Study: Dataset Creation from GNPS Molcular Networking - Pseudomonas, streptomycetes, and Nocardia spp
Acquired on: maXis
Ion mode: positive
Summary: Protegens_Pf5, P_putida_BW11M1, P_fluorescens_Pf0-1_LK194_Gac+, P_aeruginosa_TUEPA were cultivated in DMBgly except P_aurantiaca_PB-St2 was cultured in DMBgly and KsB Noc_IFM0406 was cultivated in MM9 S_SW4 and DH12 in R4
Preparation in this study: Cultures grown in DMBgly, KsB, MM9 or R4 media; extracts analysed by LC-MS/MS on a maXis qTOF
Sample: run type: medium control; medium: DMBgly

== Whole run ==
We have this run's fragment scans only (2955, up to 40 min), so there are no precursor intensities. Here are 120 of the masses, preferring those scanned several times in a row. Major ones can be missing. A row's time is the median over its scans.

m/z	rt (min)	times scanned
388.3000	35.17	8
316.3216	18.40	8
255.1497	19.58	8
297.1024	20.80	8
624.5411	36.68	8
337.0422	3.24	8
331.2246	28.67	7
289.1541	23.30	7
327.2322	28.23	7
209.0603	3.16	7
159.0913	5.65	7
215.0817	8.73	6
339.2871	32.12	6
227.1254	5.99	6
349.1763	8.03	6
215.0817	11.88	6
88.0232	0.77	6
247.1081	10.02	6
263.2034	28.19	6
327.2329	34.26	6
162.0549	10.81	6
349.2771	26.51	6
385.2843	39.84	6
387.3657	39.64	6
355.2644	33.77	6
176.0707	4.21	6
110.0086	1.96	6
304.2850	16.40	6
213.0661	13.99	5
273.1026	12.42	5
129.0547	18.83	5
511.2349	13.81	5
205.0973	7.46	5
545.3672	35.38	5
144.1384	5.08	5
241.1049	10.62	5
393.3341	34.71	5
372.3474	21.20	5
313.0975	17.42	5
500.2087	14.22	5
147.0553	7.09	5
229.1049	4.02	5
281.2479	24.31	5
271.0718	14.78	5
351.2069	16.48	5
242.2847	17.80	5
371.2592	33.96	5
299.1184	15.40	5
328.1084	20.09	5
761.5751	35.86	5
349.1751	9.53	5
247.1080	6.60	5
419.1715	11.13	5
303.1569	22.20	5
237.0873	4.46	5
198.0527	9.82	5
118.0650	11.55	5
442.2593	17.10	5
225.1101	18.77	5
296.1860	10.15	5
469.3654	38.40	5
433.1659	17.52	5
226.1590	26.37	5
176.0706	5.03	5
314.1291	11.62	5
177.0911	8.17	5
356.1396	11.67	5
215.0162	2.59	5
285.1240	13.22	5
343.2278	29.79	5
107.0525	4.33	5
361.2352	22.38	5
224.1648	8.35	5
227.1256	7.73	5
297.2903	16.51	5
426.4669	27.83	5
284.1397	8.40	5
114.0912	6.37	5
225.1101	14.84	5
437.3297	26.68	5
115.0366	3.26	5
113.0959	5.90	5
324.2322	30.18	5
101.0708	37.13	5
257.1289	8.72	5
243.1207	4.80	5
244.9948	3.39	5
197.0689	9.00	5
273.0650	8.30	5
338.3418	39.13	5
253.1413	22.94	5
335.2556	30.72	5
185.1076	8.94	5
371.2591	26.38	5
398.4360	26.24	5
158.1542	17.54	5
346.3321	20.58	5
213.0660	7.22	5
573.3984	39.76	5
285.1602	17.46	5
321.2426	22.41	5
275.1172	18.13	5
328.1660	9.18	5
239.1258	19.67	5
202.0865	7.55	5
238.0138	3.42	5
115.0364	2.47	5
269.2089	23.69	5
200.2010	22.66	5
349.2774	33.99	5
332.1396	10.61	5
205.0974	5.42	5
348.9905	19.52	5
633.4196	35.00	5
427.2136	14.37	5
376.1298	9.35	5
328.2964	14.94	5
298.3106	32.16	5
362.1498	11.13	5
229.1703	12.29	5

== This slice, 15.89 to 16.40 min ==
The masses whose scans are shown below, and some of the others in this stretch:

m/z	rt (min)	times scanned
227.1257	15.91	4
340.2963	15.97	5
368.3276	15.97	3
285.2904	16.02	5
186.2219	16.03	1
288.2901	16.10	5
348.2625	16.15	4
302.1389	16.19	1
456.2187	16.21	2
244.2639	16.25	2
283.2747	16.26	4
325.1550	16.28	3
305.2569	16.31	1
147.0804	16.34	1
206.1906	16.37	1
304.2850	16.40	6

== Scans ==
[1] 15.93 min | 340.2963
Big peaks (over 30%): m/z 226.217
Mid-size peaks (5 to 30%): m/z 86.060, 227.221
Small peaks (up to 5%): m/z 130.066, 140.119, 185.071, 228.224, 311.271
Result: Ranked ion formulas (unconfirmed): C19H38N3O2+, score 0.62. Top candidate: [M+H]+ of C19H37N3O2. If C19H38N3O2+: fragments: 226.217 C14H28NO+, 86.060 C4H8NO+. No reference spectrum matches.

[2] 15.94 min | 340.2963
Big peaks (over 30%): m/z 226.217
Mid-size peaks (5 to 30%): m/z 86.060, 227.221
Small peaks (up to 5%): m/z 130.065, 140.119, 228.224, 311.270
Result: Ranked ion formulas (unconfirmed): C19H38N3O2+, score 0.58. Top candidate: [M+H]+ of C19H37N3O2. If C19H38N3O2+: fragment formulas: 226.217 C14H28NO+, 86.060 C4H8NO+. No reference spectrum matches.

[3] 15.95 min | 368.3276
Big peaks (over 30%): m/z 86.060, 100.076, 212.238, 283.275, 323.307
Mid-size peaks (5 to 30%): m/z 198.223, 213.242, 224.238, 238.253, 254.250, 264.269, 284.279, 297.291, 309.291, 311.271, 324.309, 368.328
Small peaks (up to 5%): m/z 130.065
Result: Precursor loses CH3NO to 323.307. Ranked ion formulas (unconfirmed): C21H42N3O2+, score 0.77. Top candidate: [M+H]+ of C21H41N3O2. If C21H42N3O2+: fragment formulas: 323.307 C20H39N2O+, 311.271 C18H35N2O2+, 309.291 C19H37N2O+, 297.291 C18H37N2O+, 283.275 C17H35N2O+, 264.269 C18H34N+, 238.253 C16H32N+, 224.238 C15H30N+, 212.238 C14H30N+, 198.223 C13H28N+, 130.065 C9H8N+, 100.076 C5H10NO+, 86.060 C4H8NO+. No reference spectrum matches.

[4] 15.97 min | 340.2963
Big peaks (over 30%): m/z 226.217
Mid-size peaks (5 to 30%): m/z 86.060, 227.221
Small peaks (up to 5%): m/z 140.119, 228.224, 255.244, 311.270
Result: Ranked ion formulas (unconfirmed): C19H38N3O2+, score 0.66. Top candidate: [M+H]+ of C19H37N3O2. If C19H38N3O2+: assigned product ions: 226.217 C14H28NO+, 86.060 C4H8NO+. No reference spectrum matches.

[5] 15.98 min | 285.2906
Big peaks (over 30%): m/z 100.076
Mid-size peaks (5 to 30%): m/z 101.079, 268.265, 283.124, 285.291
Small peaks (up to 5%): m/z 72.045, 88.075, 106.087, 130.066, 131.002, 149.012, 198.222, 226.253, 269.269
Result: Ion C17H37N2O+, likely [M+H]+ of C17H36N2O; structure open. Estimated probability 0.98. Class: Carboxylic acids and derivatives.
Structure candidates for C17H36N2O [M+H]+, most likely first:
  CCCCCCCCCCCCNCCCNC(C)=O (in silico): 0.21
  CCCCCCCCCCCNCCCCNC(C)=O: 0.07
  not listed: 0.72
Peak assignments:
  m/z 72.045 C3H6NO+
  m/z 100.076 C5H10NO+ (loss of C12H27N)
  m/z 226.253 C15H32N+ (loss of C2H5NO)
  m/z 268.265 C17H34NO+ (loss of NH3)
  m/z 285.291 precursor

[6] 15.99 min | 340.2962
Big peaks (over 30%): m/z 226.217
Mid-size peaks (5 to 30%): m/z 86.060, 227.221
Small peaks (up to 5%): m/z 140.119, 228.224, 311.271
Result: Ranked ion formulas (unconfirmed): C19H38N3O2+, score 0.62. Top candidate: [M+H]+ of C19H37N3O2. If C19H38N3O2+: fragment formulas: 226.217 C14H28NO+, 86.060 C4H8NO+. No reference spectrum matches.

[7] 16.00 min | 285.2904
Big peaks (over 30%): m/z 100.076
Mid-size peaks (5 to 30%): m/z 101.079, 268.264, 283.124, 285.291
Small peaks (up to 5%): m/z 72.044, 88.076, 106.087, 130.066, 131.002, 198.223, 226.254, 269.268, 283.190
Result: Ion C17H37N2O+, likely [M+H]+ of C17H36N2O; structure open. Estimated probability 0.99. Class: Carboxylic acids and derivatives.
Structure candidates for C17H36N2O [M+H]+, most likely first:
  CCCCCCCCCCCCNCCCNC(C)=O (in silico): 0.21
  CCCCCCCCCCCNCCCCNC(C)=O: 0.07
  not listed: 0.72
Peak assignments:
  m/z 72.044 C3H6NO+
  m/z 100.076 C5H10NO+ (loss of C12H27N)
  m/z 226.254 C15H32N+ (loss of C2H5NO)
  m/z 268.264 C17H34NO+ (loss of NH3)
  m/z 285.291 precursor

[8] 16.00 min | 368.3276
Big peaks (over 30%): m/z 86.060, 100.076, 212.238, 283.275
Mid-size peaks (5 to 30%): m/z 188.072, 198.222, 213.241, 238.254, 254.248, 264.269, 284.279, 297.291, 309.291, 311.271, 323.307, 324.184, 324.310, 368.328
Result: Precursor loses CH3NO to 323.307. Ranked ion formulas (unconfirmed): C21H42N3O2+, score 0.79. Top candidate: [M+H]+ of C21H41N3O2. If C21H42N3O2+: peaks explained: 323.307 C20H39N2O+, 311.271 C18H35N2O2+, 309.291 C19H37N2O+, 297.291 C18H37N2O+, 283.275 C17H35N2O+, 264.269 C18H34N+, 254.248 C16H32NO+, 238.254 C16H32N+, 212.238 C14H30N+, 198.222 C13H28N+, 100.076 C5H10NO+, 86.060 C4H8NO+. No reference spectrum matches.

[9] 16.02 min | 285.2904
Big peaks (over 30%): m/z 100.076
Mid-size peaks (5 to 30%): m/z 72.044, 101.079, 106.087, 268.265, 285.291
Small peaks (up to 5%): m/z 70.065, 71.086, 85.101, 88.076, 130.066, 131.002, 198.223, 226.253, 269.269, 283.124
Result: Ion C17H37N2O+, likely [M+H]+ of C17H36N2O; structure open. Estimated probability 0.99. Class: Carboxylic acids and derivatives.
Structure candidates for C17H36N2O [M+H]+, most likely first:
  CCCCCCCCCCCCNCCCNC(C)=O (in silico): 0.21
  CCCCCCCCCCCNCCCCNC(C)=O: 0.07
  not listed: 0.72
Peak assignments:
  m/z 72.044 C3H6NO+
  m/z 88.076 C4H10NO+ (loss of C13H27N)
  m/z 100.076 C5H10NO+ (loss of C12H27N)
  m/z 268.265 C17H34NO+ (loss of NH3)
  m/z 285.291 precursor

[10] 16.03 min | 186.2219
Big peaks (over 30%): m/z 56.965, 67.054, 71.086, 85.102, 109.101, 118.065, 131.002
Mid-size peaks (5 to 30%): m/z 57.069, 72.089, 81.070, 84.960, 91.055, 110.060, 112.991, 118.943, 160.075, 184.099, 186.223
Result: Ion formula probably C12H28N+. Some main peaks are unassigned, so the spectrum may be mixed.

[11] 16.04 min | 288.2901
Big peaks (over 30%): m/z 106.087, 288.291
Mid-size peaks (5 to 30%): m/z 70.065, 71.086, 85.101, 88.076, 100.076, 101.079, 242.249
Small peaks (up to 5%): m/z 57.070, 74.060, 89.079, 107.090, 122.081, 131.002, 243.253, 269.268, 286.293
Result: Ion formula C17H38NO2+; adduct and structure open. Estimated probability 1.00.
Peak assignments:
  m/z 57.070 C4H9+
  m/z 71.086 C5H11+
  m/z 85.101 C6H13+
  m/z 242.249 C15H32NO+ (loss of C2H6O)
  m/z 288.291 precursor

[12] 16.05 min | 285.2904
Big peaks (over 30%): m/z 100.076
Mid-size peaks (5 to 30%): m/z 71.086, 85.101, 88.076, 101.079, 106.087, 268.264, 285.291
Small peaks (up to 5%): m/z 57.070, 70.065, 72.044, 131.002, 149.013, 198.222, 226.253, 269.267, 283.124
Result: Ion C17H37N2O+, likely [M+H]+ of C17H36N2O; structure open. Estimated probability 0.97. Class: Carboxylic acids and derivatives.
Structure candidates for C17H36N2O [M+H]+, most likely first:
  CCCCCCCCCCCCNCCCNC(C)=O (in silico): 0.21
  CCCCCCCCCCCNCCCCNC(C)=O: 0.07
  not listed: 0.72
Peak assignments:
  m/z 71.086 C5H11+
  m/z 72.044 C3H6NO+
  m/z 85.101 C6H13+
  m/z 88.076 C4H10NO+ (loss of C13H27N)
  m/z 100.076 C5H10NO+ (loss of C12H27N)
  m/z 226.253 C15H32N+ (loss of C2H5NO)
  m/z 268.264 C17H34NO+ (loss of NH3)
  m/z 285.291 precursor

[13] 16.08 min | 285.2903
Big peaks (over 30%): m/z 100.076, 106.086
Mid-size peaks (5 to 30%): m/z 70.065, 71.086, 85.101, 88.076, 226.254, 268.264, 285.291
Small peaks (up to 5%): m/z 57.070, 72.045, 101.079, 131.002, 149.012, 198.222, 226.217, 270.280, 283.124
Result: Ion C17H37N2O+, likely [M+H]+ of C17H36N2O; structure open. Estimated probability 0.93. Class: Carboxylic acids and derivatives.
Structure candidates for C17H36N2O [M+H]+, most likely first:
  CCCCCCCCCCCCNCCCNC(C)=O (in silico): 0.21
  CCCCCCCCCCCNCCCCNC(C)=O: 0.07
  not listed: 0.72
Peak assignments:
  m/z 70.065 C4H8N+
  m/z 71.086 C5H11+
  m/z 85.101 C6H13+
  m/z 88.076 C4H10NO+ (loss of C13H27N)
  m/z 100.076 C5H10NO+ (loss of C12H27N)
  m/z 226.254 C15H32N+ (loss of C2H5NO)
  m/z 268.264 C17H34NO+ (loss of NH3)
  m/z 285.291 precursor

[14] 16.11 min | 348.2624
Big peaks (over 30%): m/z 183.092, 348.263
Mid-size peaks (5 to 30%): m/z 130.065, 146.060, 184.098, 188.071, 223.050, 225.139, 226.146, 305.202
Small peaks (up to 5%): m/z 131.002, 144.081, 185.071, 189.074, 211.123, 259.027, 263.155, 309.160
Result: Ion formula probably C18H35N3NaO2+. This ion alone may not settle the call.

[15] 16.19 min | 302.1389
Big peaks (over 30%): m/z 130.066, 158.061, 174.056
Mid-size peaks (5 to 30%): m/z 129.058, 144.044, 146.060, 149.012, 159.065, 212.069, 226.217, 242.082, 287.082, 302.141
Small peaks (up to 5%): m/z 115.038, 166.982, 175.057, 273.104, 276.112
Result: Ion C17H20NO4+, likely [M+H]+ of C17H19NO4; structure open. Estimated probability 0.81.
Peak assignments:
  m/z 129.058 C9H7N+•
  m/z 130.066 C9H8N+ (loss of C8H12O4)
  m/z 146.060 C9H8NO+ (loss of C8H12O3)
  m/z 158.061 C10H8NO+ (loss of C7H12O3)
  m/z 174.056 C10H8NO2+ (loss of C7H12O2)
  m/z 242.082 C14H12NO3+ (loss of C3H8O)
  m/z 302.141 precursor

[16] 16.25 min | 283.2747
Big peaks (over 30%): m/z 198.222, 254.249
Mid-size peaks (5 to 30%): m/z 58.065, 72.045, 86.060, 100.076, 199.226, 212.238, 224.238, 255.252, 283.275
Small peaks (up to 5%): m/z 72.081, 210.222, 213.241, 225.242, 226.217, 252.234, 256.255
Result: Ion formula probably C17H35N2O+. Estimated probability 0.89.
Structure candidates for C17H34N2O [M+H]+, most likely first:
  1-dodecyl-1,4-diazepan-2-one, CCCCCCCCCCCCN1CCCNCC1=O: 0.17
  not listed: 0.83
Peak assignments:
  m/z 58.065 C3H8N+
  m/z 72.045 C3H6NO+
  m/z 86.060 C4H8NO+ (loss of C13H27N)
  m/z 100.076 C5H10NO+ (loss of C12H25N)
  m/z 198.222 C13H28N+ (loss of C4H7NO)
  m/z 212.238 C14H30N+ (loss of C3H5NO)
  m/z 224.238 C15H30N+ (loss of C2H5NO)
  m/z 254.249 C16H32NO+ (loss of CH3N)
  m/z 283.275 precursor

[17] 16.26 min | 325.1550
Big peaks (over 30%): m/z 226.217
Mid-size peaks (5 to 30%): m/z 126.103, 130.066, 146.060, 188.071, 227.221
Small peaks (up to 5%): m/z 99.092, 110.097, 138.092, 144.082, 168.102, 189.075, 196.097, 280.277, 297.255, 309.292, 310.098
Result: Low-mass fragments fit 130.066 C9H8N+, 126.103 C6H12N3+. No formula scored well. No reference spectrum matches.

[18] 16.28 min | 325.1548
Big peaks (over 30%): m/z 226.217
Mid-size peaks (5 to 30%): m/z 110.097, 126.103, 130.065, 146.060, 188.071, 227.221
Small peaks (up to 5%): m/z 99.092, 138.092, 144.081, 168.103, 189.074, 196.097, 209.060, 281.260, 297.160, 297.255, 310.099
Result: Low-mass fragments fit 130.065 C9H8N+, 126.103 C6H12N3+, 110.097 C7H12N+. No formula scored well. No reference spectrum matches.

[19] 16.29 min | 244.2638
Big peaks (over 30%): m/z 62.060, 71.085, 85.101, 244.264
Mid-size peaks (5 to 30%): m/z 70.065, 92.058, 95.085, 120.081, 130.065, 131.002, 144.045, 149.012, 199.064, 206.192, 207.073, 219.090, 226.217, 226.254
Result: Ion formula C15H34NO+; adduct and structure open. Estimated probability 0.96.
Peak assignments:
  m/z 62.060 C2H8NO+ (loss of C13H26)
  m/z 70.065 C4H8N+
  m/z 71.085 C5H11+ (loss of C10H23NO)
  m/z 85.101 C6H13+ (loss of C9H21NO)
  m/z 95.085 C7H11+
  m/z 226.254 C15H32N+ (loss of H2O)
  m/z 244.264 precursor

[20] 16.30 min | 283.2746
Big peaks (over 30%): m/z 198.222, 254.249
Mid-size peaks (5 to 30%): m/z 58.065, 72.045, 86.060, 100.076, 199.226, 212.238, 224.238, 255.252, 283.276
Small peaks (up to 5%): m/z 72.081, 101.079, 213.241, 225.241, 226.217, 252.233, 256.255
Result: Ion formula probably C17H35N2O+. Estimated probability 0.89.
Structure candidates for C17H34N2O [M+H]+, most likely first:
  1-dodecyl-1,4-diazepan-2-one, CCCCCCCCCCCCN1CCCNCC1=O: 0.17
  not listed: 0.83
Peak assignments:
  m/z 58.065 C3H8N+
  m/z 72.045 C3H6NO+
  m/z 86.060 C4H8NO+ (loss of C13H27N)
  m/z 100.076 C5H10NO+ (loss of C12H25N)
  m/z 198.222 C13H28N+ (loss of C4H7NO)
  m/z 212.238 C14H30N+ (loss of C3H5NO)
  m/z 224.238 C15H30N+ (loss of C2H5NO)
  m/z 254.249 C16H32NO+ (loss of CH3N)
  m/z 283.276 precursor

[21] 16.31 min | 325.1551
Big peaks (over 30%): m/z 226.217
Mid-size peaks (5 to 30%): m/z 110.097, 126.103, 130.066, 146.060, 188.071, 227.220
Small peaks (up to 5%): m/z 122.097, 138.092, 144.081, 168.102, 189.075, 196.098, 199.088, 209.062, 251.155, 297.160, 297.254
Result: Low-mass fragments fit 130.066 C9H8N+, 126.103 C6H12N3+, 110.097 C7H12N+. No formula scored well. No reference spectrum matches.

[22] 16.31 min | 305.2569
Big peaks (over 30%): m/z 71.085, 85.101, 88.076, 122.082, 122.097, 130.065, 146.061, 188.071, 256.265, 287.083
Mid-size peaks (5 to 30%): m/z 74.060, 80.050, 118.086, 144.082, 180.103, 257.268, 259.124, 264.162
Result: Ion formula probably C17H34N2NaO+. This ion alone may not settle the call.

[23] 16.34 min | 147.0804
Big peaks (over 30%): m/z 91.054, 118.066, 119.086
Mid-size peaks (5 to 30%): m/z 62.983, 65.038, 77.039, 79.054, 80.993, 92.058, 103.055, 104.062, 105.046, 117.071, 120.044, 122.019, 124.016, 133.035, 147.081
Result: Ion formula C10H11O+; adduct and structure open. Estimated probability 1.00.
Peak assignments:
  m/z 65.038 C5H5+ (loss of C5H6O)
  m/z 77.039 C6H5+ (loss of C4H6O)
  m/z 79.054 C6H7+ (loss of C4H4O)
  m/z 91.054 C7H7+ (loss of C3H4O)
  m/z 103.055 C8H7+ (loss of C2H4O)
  m/z 104.062 C8H8+•
  m/z 117.071 C9H9+ (loss of CH2O)
  m/z 119.086 C9H11+ (loss of CO)
  m/z 147.081 precursor

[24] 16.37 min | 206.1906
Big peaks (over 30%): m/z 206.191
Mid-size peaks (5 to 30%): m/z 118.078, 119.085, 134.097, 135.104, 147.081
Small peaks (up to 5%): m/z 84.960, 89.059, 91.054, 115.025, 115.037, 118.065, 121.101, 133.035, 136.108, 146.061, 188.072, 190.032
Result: Ion C14H24N+, likely [M+H]+ of C14H23N; structure open. Estimated probability 0.75.
Peak assignments:
  m/z 91.054 C7H7+ (loss of C7H17N)
  m/z 118.078 C9H10+•
  m/z 119.085 C9H11+ (loss of C5H13N)
  m/z 121.101 C9H13+ (loss of C5H11N)
  m/z 134.097 C9H12N+ (loss of C5H12)
  m/z 135.104 C9H13N+•
  m/z 206.191 precursor

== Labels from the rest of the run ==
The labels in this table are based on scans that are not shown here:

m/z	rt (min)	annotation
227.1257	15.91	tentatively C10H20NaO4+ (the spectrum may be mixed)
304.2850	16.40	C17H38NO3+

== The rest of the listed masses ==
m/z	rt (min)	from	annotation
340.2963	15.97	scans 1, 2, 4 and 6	not assigned
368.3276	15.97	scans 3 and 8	not assigned
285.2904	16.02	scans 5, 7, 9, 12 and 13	probably C17H36N2O [M+H]+
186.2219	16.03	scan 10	tentatively C12H28N+ (the spectrum may be mixed)
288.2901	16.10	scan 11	C17H38NO2+
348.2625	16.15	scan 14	tentatively C18H35N3NaO2+
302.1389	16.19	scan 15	probably C17H19NO4 [M+H]+
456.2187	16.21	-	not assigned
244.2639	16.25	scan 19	C15H34NO+
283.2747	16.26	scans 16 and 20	tentatively C17H35N2O+
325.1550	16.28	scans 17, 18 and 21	not assigned
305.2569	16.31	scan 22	tentatively C17H34N2NaO+
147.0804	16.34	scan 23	C10H11O+
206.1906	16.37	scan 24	probably C14H23N [M+H]+